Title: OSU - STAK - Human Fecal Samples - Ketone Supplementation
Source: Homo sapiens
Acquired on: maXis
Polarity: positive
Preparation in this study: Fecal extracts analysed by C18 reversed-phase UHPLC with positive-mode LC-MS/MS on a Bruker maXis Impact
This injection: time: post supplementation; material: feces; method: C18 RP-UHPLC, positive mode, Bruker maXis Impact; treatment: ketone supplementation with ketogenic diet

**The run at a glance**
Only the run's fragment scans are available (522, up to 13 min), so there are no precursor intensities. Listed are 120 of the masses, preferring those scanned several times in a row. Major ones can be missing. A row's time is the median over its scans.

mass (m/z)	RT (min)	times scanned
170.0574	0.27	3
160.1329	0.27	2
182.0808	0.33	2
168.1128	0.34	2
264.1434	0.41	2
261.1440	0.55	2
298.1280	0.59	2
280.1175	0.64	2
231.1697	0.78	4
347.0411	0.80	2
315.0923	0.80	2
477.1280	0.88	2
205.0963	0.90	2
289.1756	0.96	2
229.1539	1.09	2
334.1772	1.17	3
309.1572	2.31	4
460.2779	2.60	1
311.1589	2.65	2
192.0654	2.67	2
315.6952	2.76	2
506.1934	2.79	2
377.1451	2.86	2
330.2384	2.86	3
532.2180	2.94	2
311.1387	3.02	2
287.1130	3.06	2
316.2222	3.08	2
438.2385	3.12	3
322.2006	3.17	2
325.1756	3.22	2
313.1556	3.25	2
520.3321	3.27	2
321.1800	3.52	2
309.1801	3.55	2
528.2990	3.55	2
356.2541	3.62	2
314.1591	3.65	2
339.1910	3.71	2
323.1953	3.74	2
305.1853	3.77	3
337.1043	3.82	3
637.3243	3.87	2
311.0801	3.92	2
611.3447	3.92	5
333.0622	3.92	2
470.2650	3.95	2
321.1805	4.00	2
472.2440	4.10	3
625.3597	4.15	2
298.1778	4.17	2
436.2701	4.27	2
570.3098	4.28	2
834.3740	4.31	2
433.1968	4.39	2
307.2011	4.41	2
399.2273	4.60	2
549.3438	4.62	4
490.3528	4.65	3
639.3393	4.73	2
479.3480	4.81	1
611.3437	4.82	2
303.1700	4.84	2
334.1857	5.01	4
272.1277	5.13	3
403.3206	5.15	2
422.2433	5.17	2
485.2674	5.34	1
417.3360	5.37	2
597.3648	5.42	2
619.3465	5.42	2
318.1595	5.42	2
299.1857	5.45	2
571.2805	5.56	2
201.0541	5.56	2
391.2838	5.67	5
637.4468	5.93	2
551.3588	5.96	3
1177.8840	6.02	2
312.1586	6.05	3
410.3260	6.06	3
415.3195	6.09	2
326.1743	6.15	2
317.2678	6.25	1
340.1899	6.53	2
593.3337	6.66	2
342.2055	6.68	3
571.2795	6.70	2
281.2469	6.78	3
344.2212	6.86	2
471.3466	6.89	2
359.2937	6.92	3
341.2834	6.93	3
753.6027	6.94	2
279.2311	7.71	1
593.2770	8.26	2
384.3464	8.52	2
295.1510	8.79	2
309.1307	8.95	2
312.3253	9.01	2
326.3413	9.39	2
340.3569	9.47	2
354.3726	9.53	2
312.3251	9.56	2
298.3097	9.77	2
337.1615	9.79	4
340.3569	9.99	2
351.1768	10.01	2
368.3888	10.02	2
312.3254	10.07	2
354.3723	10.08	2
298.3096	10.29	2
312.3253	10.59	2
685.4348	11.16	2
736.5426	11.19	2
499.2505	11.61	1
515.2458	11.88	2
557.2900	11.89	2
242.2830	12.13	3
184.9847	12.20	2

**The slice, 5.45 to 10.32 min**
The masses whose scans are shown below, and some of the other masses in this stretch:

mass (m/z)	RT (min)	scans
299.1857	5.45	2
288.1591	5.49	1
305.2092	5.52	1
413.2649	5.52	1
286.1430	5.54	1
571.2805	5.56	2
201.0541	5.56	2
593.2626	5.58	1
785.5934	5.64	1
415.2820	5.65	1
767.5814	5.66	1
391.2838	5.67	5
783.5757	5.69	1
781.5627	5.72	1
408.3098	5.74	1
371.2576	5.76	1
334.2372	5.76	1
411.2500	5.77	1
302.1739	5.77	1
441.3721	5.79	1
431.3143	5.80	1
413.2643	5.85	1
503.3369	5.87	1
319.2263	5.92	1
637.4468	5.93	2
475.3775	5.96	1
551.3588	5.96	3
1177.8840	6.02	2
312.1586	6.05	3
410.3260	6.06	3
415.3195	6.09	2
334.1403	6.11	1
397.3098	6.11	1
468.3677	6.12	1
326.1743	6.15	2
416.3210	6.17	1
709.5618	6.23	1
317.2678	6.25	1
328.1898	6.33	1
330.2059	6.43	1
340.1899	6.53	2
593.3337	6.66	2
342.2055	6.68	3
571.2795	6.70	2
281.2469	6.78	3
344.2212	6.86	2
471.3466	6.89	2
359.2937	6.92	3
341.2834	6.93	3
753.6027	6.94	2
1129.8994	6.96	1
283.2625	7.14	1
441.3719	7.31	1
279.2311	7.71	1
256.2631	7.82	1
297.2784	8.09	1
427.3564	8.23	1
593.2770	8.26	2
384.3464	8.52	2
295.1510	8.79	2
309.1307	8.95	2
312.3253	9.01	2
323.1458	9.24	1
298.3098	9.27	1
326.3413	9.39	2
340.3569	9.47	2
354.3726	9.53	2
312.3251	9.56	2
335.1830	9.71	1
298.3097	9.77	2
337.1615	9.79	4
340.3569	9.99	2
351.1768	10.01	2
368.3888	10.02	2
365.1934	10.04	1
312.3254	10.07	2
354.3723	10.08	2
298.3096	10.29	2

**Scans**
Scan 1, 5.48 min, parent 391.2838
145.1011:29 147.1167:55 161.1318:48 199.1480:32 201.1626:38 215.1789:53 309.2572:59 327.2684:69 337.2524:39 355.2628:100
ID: 12-Ketolithocholic acid, C24H38O4, [M+H]+, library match (level 2). SMILES C(CC(=O)O)C(C)C1CCC2C3CCC4CC(O)CCC4(C)C3CC(=O)C12C.
Annotated peaks: 145.1011 C11H13+ | 147.1167 C11H15+ | 161.1318 C12H17+ | 199.1480 C15H19+ | 201.1626 C15H21+ | 215.1789 C16H23+ | 309.2572 C23H33+ | 327.2684 C23H35O+ (loss of CH2O2 + H2O) | 337.2524 C24H33O+ (loss of 3 H2O) | 355.2628 C24H35O2+ (loss of 2 H2O)

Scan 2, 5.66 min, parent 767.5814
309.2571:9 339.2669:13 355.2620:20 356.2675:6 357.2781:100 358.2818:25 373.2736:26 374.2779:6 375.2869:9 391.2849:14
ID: [M+H]+ of C48H78O7; a weak lead is CC(CCC(=O)OC1CCC2(C)C(C1)CC(O)C1C2CCC2(C)C(C(C)CCC(=O)O)CCC12)C1CCC2C3C(O)CC4CC(O)CCC4(C)C3CCC12C or something close to it. Confidence 0.52.
Annotated peaks: 309.2571 C23H33+ | 339.2669 C24H35O+ | 355.2620 C24H35O2+ | 357.2781 C24H37O2+ | 373.2736 C24H37O3+ | 391.2849 C24H39O4+
Candidates for C48H78O7 [M+H]+, with the chance of each: CC(CCC(=O)OC1CCC2(C)C(CCC3C2CC(O)C2(C)C(C(C)CCC(=O)O)CCC32)C1)C1CCC2C3CCC4CC(O)CCC4(C)C3CC(O)C12C, p=0.10 | CC(CCC(=O)OC1CCC2(C)C(C1)CC(O)C1C2CCC2(C)C(C(C)CCC(=O)O)CCC12)C1CCC2C3C(O)CC4CC(O)CCC4(C)C3CCC12C, p=0.10 | CC(CCC(=O)O)C1CCC2C3C(O)CC4CC(OC(=O)CCC(C)C5CCC6C7CCC8CC(O)CCC8(C)C7CC(O)C56C)CCC4(C)C3CCC12C, p=0.04 | CC(CCC(=O)OC1CCC2(C)C(CCC3C2CC(O)C2(C)C(C(C)CCC(=O)O)CCC32)C1)C1CCC2C3C(O)CC4CC(O)CCC4(C)C3CCC12C, p=0.03 | none of these, p=0.73

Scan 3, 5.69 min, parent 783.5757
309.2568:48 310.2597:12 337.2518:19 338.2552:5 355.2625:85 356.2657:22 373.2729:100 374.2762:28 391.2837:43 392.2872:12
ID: [M+H]+ of C48H78O8; a weak lead is CC(CCC(=O)O)C1CCC2C3C(O)CC4CC(OC(=O)CCC(C)C5CCC6C7C(O)CC8CC(O)CCC8(C)C7CC(O)C56C)CCC4(C)C3CCC12C or something close to it. This scan alone may not settle the call. Confidence 0.51.
Annotated peaks: 309.2568 C23H33+ | 337.2518 C24H33O+ | 355.2625 C24H35O2+ | 373.2729 C24H37O3+ | 391.2837 C24H39O4+
Candidates for C48H78O8 [M+H]+, with the chance of each: CC(CCC(=O)O)C1CCC2C3C(O)CC4CC(OC(=O)CCC(C)C5CCC6C7C(O)CC8CC(O)CCC8(C)C7CC(O)C56C)CCC4(C)C3CCC12C, p=0.27 | CC(CCC(=O)OC1CCC2(C)C(C1)CC(O)C1C2CC(O)C2(C)C(C(C)CCC(=O)O)CCC12)C1CCC2C3CCC4CC(O)CCC4(C)C3CC(O)C12C, p=0.07 | CC(CCC(=O)OC1CCC2(C)C(C1)CC(O)C1C2CC(O)C2(C)C(C(C)CCC(=O)O)CCC12)C1CCC2C3C(O)CC4CC(O)CCC4(C)C3CCC12C, p=0.05 | none of these, p=0.61

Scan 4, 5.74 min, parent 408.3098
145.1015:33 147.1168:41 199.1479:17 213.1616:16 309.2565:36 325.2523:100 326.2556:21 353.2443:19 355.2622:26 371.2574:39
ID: This mass peaks at the same time as that of scan 1, and the two masses fit one molecule, C24H38O4, as [M+H]+ there and [M+NH4]+ here. Likely 12-Ketolithocholic acid, CC(CCC(=O)O)C1CCC2C3CCC4CC(O)CCC4(C)C3CC(=O)C12C or a close isomer (C24H38O4, [M+NH4]+). Confidence 0.87. Likely class: Steroids and steroid derivatives.
Annotated peaks: 145.1015 C11H13+ | 147.1168 C11H15+ | 199.1479 C15H19+ | 309.2565 C23H33+ | 325.2523 C23H33O+ | 355.2622 C24H35O2+ (loss of 2 H2O + NH3)
Candidates for C24H38O4 [M+NH4]+, with the chance of each: 12-Ketolithocholic acid, CC(CCC(=O)O)C1CCC2C3CCC4CC(O)CCC4(C)C3CC(=O)C12C, p=0.40 | 7alpha-hydroxy-3-oxo-5beta-cholan-24-oate, CC(CCC(=O)O)C1CCC2C3C(O)CC4CC(=O)CCC4(C)C3CCC12C, p=0.08 | 7beta-Hydroxy-12-oxo-5beta-cholan-24-oic Acid, CC(CCC(=O)O)C1CCC2C3C(O)CC4CCCCC4(C)C3CC(=O)C12C, p=0.05 | CC(CCC(=O)O)C1CCC2C3CC(=O)C4CC(O)CCC4(C)C3CCC12C, p=0.03 | none of these, p=0.44

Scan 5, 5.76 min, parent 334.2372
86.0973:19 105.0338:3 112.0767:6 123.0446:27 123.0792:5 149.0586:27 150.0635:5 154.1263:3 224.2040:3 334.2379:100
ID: The ion is C20H32NO3+. This scan alone may not settle the call.

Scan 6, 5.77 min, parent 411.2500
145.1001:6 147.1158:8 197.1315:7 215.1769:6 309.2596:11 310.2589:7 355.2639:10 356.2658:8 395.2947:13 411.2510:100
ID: Best ion formula, uncertain: C24H36NaO4+.

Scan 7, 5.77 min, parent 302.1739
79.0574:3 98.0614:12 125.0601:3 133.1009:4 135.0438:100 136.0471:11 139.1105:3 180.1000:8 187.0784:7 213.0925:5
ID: Candidate ion formulas, none certain: C18H24NO3+, score 0.61. If right, neutral C18H23NO3, [M+H]+.

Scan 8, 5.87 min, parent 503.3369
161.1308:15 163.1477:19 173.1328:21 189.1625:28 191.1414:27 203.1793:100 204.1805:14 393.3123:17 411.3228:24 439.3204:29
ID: Losses from the precursor: CH2O2 + H2O to 439.3204. Fragments with one fitting formula: 173.1328 C13H17+, 163.1477 C12H19+.

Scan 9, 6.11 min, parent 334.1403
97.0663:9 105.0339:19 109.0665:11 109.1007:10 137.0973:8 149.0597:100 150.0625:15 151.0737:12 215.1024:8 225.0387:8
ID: [M+Na]+ of C19H21NO3; best candidate, uncertain: Piperettine, O=C(C=CC=CC=Cc1ccc2c(c1)OCO2)N1CCCCC1. Confidence 0.62. Likely class: Benzodioxoles. Another ion of the same compound would help confirm this.
Annotated peaks: 105.0339 C7H5O+ | 109.1007 C8H13+ | 149.0597 C9H9O2+ | 151.0737 C7H12NaO2+

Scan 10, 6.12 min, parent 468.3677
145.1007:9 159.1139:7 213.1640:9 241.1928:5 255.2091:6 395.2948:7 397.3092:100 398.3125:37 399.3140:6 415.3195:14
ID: Likely formula C27H46O5 ([M+NH4]+, ion C27H50NO5+). This scan alone may not settle the call. Confidence 0.74.
Annotated peaks: 145.1007 C11H13+ | 213.1640 C16H21+ | 397.3092 C27H41O2+ | 415.3195 C27H43O3+ (loss of 2 H2O + NH3)

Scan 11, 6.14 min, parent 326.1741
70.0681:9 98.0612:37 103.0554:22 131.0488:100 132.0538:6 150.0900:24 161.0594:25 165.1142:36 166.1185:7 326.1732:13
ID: [M+H]+ of C20H23NO3; best candidate, uncertain: O=C(C=CC=CCCC=Cc1ccc2c(c1)OCO2)N1CCCC1. Confidence 0.70. Likely class: Benzodioxoles.
Annotated peaks: 131.0488 C9H7O+ | 161.0594 C10H9O2+ | 165.1142 C10H15NO+• | 326.1732 C20H24NO3+ precursor
Candidates for C20H23NO3 [M+H]+, with the chance of each: O=C(C=CC=CCCC=Cc1ccc2c(c1)OCO2)N1CCCC1, p=0.70 | none of these, p=0.30

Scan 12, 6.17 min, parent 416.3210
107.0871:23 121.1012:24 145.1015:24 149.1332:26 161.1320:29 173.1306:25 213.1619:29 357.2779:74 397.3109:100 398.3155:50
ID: Fragments with one fitting formula: 161.1320 C12H17+, 149.1332 C11H17+, 145.1015 C11H13+, 121.1012 C9H13+.

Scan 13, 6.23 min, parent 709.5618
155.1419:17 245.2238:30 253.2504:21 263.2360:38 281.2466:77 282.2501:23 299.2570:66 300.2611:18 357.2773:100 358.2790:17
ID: Unassigned.

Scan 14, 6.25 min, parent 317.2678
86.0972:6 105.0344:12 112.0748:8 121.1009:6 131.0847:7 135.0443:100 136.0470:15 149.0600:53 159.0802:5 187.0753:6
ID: Likely formula C18H36O4 ([M+H]+, ion C18H37O4+).

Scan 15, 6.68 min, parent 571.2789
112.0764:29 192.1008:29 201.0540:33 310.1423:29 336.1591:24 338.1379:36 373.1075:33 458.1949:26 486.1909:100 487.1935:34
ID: [M+H]+ of C34H38N2O6; a weak lead is O=C(C1C=CC(c2ccc3c(c2)OCO3)C(C=Cc2ccc3c(c2)OCO3)C1C(=O)N1CCCCC1)N1CCCCC1 or something close to it. Confidence 0.51.
Annotated peaks: 112.0764 C6H10NO+ | 201.0540 C12H9O3+ | 310.1423 C19H20NO3+ | 336.1591 C21H22NO3+ | 338.1379 C20H20NO4+ | 373.1075 C23H17O5+ | 458.1949 C28H28NO5+ | 486.1909 C29H28NO6+ (loss of C5H11N)
Candidates for C34H38N2O6 [M+H]+, with the chance of each: O=C(C1C=CC(c2ccc3c(c2)OCO3)C(C=Cc2ccc3c(c2)OCO3)C1C(=O)N1CCCCC1)N1CCCCC1, p=0.29 | O=C(C1C=CC(c2ccc3c(c2)OCO3)C(C(=O)N2CCCCC2)C1C=Cc1ccc2c(c1)OCO2)N1CCCCC1, p=0.13 | Pipercyclobutanamide A(rel), O=C(C=CC1C(C=Cc2ccc3c(c2)OCO3)C(C(=O)N2CCCCC2)C1c1ccc2c(c1)OCO2)N1CCCCC1, p=0.05 | O=C(C=CC1C(c2ccc3c(c2)OCO3)C=CC(C(=O)N2CCCCC2)C1c1ccc2c(c1)OCO2)N1CCCCC1, p=0.05 | O=C(C1C(C=Cc2ccc3c(c2)OCO3)C(C=Cc2ccc3c(c2)OCO3)C1C(=O)N1CCCCC1)N1CCCCC1, p=0.03 | none of these, p=0.45

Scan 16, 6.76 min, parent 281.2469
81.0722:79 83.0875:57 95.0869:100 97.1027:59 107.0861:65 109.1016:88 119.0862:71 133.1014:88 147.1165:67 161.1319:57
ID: The ion is C18H33O2+. Confidence 1.00.
Annotated peaks: 107.0861 C8H11+ | 109.1016 C8H13+ | 119.0862 C9H11+ | 133.1014 C10H13+ | 147.1165 C11H15+

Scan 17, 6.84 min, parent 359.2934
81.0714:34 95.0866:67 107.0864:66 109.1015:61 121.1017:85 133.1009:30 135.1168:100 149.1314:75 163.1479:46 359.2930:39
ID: [M+H-H2O]+ of C24H40O3; best candidate, uncertain: Lithocholic acid, CC(CCC(=O)O)C1CCC2C3CCC4CC(O)CCC4(C)C3CCC12C. Confidence 0.60. Likely class: Steroids and steroid derivatives.
Annotated peaks: 107.0864 C8H11+ | 109.1015 C8H13+ | 121.1017 C9H13+ | 133.1009 C10H13+ | 135.1168 C10H15+ | 163.1479 C12H19+ | 359.2930 C24H39O2+ precursor
Candidates for C24H40O3 [M+H-H2O]+, with the chance of each: Lithocholic acid, CC(CCC(=O)O)C1CCC2C3CCC4CC(O)CCC4(C)C3CCC12C, p=0.60 | CC(CCC(=O)O)C1CCC2C3CCC4CCCC(O)C4(C)C3CCC12C, p=0.04 | 7alpha-Hydroxy-5beta-cholan-24-oic Acid, CC(CCC(=O)O)C1CCC2C3C(O)CC4CCCCC4(C)C3CCC12C, p=0.03 | none of these, p=0.33

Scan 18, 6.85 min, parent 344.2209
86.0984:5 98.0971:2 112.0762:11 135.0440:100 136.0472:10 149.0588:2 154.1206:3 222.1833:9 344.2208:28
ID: Likely formula C21H29NO3 ([M+H]+, ion C21H30NO3+). This scan alone may not settle the call. Confidence 0.75.
Annotated peaks: 112.0762 C6H10NO+ | 135.0440 C8H7O2+ | 344.2208 C21H30NO3+ precursor
Candidates for C21H29NO3 [M+H]+, with the chance of each: Piperolein B, O=C(CCCCCCC=Cc1ccc2c(c1)OCO2)N1CCCCC1, p=0.22 | none of these, p=0.78

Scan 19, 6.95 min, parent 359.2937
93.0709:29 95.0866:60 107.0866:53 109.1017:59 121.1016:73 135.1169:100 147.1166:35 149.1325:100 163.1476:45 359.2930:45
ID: [M+H-H2O]+ of C24H40O3; best candidate, uncertain: Lithocholic acid, CC(CCC(=O)O)C1CCC2C3CCC4CC(O)CCC4(C)C3CCC12C. Confidence 0.60.
Annotated peaks: 109.1017 C8H13+ | 121.1016 C9H13+ | 135.1169 C10H15+ | 147.1166 C11H15+ | 149.1325 C11H17+ | 163.1476 C12H19+ | 359.2930 C24H39O2+ precursor
Candidates for C24H40O3 [M+H-H2O]+, with the chance of each: Lithocholic acid, CC(CCC(=O)O)C1CCC2C3CCC4CC(O)CCC4(C)C3CCC12C, p=0.60 | CC(CCC(=O)O)C1CCC2C3CCC4CCCC(O)C4(C)C3CCC12C, p=0.04 | 7alpha-Hydroxy-5beta-cholan-24-oic Acid, CC(CCC(=O)O)C1CCC2C3C(O)CC4CCCCC4(C)C3CCC12C, p=0.03 | none of these, p=0.33

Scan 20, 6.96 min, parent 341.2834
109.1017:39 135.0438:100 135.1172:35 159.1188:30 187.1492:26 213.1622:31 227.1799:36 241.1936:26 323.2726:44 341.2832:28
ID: The ion is C24H37O+.

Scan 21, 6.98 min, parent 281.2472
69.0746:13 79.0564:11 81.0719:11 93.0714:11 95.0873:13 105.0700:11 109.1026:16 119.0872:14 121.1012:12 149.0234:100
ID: The ion is C18H33O2+. This scan alone may not settle the call. Some main peaks are unassigned, so the spectrum may be mixed.

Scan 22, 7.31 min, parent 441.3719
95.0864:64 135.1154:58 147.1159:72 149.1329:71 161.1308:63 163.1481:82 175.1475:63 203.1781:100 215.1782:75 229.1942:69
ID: The ion is C30H49O2+. Confidence 1.00.
Annotated peaks: 95.0864 C7H11+ | 147.1159 C11H15+ | 149.1329 C11H17+ | 163.1481 C12H19+ | 175.1475 C13H19+ | 229.1942 C17H25+

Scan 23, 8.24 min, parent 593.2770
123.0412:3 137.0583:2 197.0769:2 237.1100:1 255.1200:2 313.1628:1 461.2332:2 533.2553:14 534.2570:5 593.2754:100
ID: Losses from the precursor: C2H4O2 to 533.2553.

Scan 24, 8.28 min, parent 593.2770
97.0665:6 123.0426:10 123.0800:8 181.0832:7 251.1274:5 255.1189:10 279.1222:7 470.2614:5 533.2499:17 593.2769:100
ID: No annotation.

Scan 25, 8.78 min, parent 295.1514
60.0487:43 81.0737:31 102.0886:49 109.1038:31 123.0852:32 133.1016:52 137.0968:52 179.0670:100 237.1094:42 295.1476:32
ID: Fragments with one fitting formula: 137.0968 C9H13O+, 133.1016 C10H13+.

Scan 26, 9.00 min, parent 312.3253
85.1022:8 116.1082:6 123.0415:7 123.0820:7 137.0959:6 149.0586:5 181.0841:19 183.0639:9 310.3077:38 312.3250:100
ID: Best ion formula, uncertain: C20H42NO+. This scan alone may not settle the call.

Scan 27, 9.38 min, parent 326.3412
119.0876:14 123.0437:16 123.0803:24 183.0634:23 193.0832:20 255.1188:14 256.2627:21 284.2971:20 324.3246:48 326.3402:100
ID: Best ion formula, uncertain: C21H44NO+.

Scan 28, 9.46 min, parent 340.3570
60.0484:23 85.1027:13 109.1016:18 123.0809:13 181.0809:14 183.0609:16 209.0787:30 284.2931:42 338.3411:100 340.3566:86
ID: Best ion formula, uncertain: C22H46NO+. This scan alone may not settle the call.

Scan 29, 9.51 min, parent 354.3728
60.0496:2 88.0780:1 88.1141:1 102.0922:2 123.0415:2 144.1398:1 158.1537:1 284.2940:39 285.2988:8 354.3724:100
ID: Likely amylamine-C18:0, CCCCCCCCCCCCCCCCCC(=O)NCCCCC or a close isomer (C23H47NO, [M+H]+). This scan alone may not settle the call. Confidence 0.71.
Annotated peaks: 102.0922 C5H12NO+ | 284.2940 C18H38NO+ (loss of C5H10) | 354.3724 C23H48NO+ precursor
Candidates for C23H47NO [M+H]+, with the chance of each: amylamine-C18:0, CCCCCCCCCCCCCCCCCC(=O)NCCCCC, p=0.14 | N-(3-methylbutyl)octadecanamide, CCCCCCCCCCCCCCCCCC(=O)NCCC(C)C, p=0.10 | none of these, p=0.76

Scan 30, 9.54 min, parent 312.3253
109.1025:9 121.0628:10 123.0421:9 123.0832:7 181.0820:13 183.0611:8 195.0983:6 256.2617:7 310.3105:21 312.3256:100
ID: Best ion formula, uncertain: C20H42NO+. This scan alone may not settle the call.

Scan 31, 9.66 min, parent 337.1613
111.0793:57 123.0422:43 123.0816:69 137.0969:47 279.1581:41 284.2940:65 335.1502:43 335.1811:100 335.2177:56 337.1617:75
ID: Best ion formula, uncertain: C16H26NaO6+. The call may need more than this one scan.

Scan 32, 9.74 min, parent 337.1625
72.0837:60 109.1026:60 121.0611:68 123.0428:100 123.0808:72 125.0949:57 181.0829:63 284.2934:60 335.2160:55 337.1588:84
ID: Fragments with one fitting formula: 123.0808 C8H11O+.

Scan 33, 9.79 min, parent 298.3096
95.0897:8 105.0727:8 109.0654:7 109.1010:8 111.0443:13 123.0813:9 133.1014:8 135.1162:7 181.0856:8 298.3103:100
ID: The ion is C19H40NO+. This scan alone may not settle the call.

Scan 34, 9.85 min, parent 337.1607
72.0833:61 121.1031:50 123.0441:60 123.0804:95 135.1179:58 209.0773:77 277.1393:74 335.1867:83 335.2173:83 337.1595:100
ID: Losses from the precursor: C2H4O2 to 277.1393. Fragments with one fitting formula: 123.0804 C8H11O+, 123.0441 C7H7O2+.

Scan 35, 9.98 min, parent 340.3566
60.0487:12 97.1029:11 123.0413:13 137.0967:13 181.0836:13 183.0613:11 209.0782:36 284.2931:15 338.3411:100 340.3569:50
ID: Best ion formula, uncertain: C22H46NO+. This scan alone may not settle the call.

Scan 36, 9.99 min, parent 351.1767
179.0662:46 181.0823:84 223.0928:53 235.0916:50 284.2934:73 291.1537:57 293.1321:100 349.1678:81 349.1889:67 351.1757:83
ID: No confident match or formula.

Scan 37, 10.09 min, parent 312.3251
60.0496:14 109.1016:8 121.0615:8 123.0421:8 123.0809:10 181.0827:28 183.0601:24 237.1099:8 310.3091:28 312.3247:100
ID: Best ion formula, uncertain: C20H42NO+. This scan alone may not settle the call.

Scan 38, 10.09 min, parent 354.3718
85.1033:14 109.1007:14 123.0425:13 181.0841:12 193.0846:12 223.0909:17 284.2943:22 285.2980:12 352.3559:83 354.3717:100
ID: The ion is C23H48NO+. This scan alone may not settle the call.

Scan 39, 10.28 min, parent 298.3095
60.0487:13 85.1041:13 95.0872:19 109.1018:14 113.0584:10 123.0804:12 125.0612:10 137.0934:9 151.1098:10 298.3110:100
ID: Best ion formula, uncertain: C19H40NO+.

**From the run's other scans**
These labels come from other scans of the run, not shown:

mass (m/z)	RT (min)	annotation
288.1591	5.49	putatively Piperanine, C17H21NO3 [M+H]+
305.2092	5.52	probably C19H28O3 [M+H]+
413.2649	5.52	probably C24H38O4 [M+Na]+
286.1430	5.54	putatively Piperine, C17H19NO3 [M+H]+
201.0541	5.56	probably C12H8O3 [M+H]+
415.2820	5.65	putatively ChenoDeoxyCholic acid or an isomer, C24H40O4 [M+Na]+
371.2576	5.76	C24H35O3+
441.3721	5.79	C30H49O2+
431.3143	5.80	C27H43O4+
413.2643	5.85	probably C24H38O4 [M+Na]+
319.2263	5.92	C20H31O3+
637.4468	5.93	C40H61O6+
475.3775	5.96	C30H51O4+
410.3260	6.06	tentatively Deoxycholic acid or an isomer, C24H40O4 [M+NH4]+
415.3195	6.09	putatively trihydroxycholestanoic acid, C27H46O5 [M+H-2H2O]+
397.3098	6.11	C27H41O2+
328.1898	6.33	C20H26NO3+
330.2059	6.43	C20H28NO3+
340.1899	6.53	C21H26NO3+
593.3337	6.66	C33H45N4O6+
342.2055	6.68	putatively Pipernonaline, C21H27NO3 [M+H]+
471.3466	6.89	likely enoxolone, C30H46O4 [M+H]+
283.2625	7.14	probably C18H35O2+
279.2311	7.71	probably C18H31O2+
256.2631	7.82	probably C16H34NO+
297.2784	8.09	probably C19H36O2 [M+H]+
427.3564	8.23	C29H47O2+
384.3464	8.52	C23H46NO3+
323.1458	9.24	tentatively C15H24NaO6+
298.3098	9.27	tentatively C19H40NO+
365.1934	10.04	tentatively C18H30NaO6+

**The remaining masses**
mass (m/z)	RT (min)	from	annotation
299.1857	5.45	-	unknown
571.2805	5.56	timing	probably [2M+H]+ of the molecule that gives 286.1430 (putatively Piperine)
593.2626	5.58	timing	probably [2M+Na]+ of the molecule that gives 286.1430 (putatively Piperine)
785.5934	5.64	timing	probably [2M+H]+ of the molecule that gives 415.2820 (putatively ChenoDeoxyCholic acid or an isomer)
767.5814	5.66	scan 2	tentatively CC(CCC(=O)OC1CCC2(C)C(C1)CC(O)C1C2CCC2(C)C(C(C)CCC(=O)O)CCC12)C1CCC2C3C(O)CC4CC(O)CCC4(C)C3CCC12C or an isomer, C48H78O7 [M+H]+
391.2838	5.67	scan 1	putatively 12-Ketolithocholic acid, C24H38O4 [M+H]+
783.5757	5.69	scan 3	tentatively CC(CCC(=O)O)C1CCC2C3C(O)CC4CC(OC(=O)CCC(C)C5CCC6C7C(O)CC8CC(O)CCC8(C)C7CC(O)C56C)CCC4(C)C3CCC12C or an isomer, C48H78O8 [M+H]+
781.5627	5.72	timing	probably [2M+H]+ of the molecule that gives 391.2838 (putatively 12-Ketolithocholic acid)
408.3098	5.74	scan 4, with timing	probably [M+NH4]+ of the molecule that gives 391.2838 (putatively 12-Ketolithocholic acid)
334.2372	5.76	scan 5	probably C20H32NO3+
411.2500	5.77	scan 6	tentatively C24H36NaO4+
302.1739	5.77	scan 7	unknown
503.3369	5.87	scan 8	unknown
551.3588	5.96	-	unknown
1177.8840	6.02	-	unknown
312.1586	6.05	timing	probably [M+H]+ of the molecule that gives 334.1403 (tentatively Piperettine)
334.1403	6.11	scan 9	tentatively Piperettine, C19H21NO3 [M+Na]+
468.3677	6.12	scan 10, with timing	probably [M+NH4]+ of the molecule that gives 415.3195 (putatively trihydroxycholestanoic acid)
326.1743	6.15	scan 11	tentatively O=C(C=CC=CCCC=Cc1ccc2c(c1)OCO2)N1CCCC1, C20H23NO3 [M+H]+
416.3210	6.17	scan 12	unknown
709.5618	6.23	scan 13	unknown
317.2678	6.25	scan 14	probably C18H36O4 [M+H]+
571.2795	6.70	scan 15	tentatively O=C(C1C=CC(c2ccc3c(c2)OCO3)C(C=Cc2ccc3c(c2)OCO3)C1C(=O)N1CCCCC1)N1CCCCC1 or an isomer, C34H38N2O6 [M+H]+
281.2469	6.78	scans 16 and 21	C18H33O2+
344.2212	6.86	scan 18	probably C21H29NO3 [M+H]+
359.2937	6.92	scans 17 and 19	tentatively Lithocholic acid, C24H40O3 [M+H-H2O]+
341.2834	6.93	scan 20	probably C24H37O+
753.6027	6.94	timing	probably [2M+H]+ of the molecule that gives 359.2937 (tentatively Lithocholic acid)
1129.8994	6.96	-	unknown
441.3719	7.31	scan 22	C30H49O2+
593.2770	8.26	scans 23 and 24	unknown
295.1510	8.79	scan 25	unknown
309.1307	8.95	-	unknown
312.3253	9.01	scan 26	tentatively C20H42NO+
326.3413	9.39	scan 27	tentatively C21H44NO+
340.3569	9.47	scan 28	tentatively C22H46NO+
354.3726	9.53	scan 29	likely amylamine-C18:0 or an isomer, C23H47NO [M+H]+
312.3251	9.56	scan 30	tentatively C20H42NO+
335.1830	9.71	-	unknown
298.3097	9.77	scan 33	probably C19H40NO+
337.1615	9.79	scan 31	tentatively C16H26NaO6+
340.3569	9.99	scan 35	tentatively C22H46NO+
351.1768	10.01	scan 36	unknown
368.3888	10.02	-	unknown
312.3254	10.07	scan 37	tentatively C20H42NO+
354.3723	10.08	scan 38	probably C23H48NO+
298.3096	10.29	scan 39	tentatively C19H40NO+

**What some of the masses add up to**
- At 5.54 min, 3 masses probably come from one molecule, putatively Piperine (C17H19NO3): 286.1430 [M+H]+, 571.2805 [2M+H]+ and 593.2626 [2M+Na]+.
- At 5.65 min, 2 masses probably come from one molecule, putatively ChenoDeoxyCholic acid or an isomer (C24H40O4): 415.2820 [M+Na]+ and 785.5934 [2M+H]+.
- At 5.67 min, 3 masses probably come from one molecule, putatively 12-Ketolithocholic acid (C24H38O4): 391.2838 [M+H]+, 408.3098 [M+NH4]+ and 781.5627 [2M+H]+.
- At 6.09 min, 2 masses probably come from one molecule, putatively trihydroxycholestanoic acid (C27H46O5): 415.3195 [M+H-2H2O]+ and 468.3677 [M+NH4]+.
- At 6.11 min, 2 masses probably come from one molecule, tentatively Piperettine (C19H21NO3): 334.1403 [M+Na]+ and 312.1586 [M+H]+.
- At 6.92 min, 2 masses probably come from one molecule, tentatively Lithocholic acid (C24H40O3): 359.2937 [M+H-H2O]+ and 753.6027 [2M+H]+.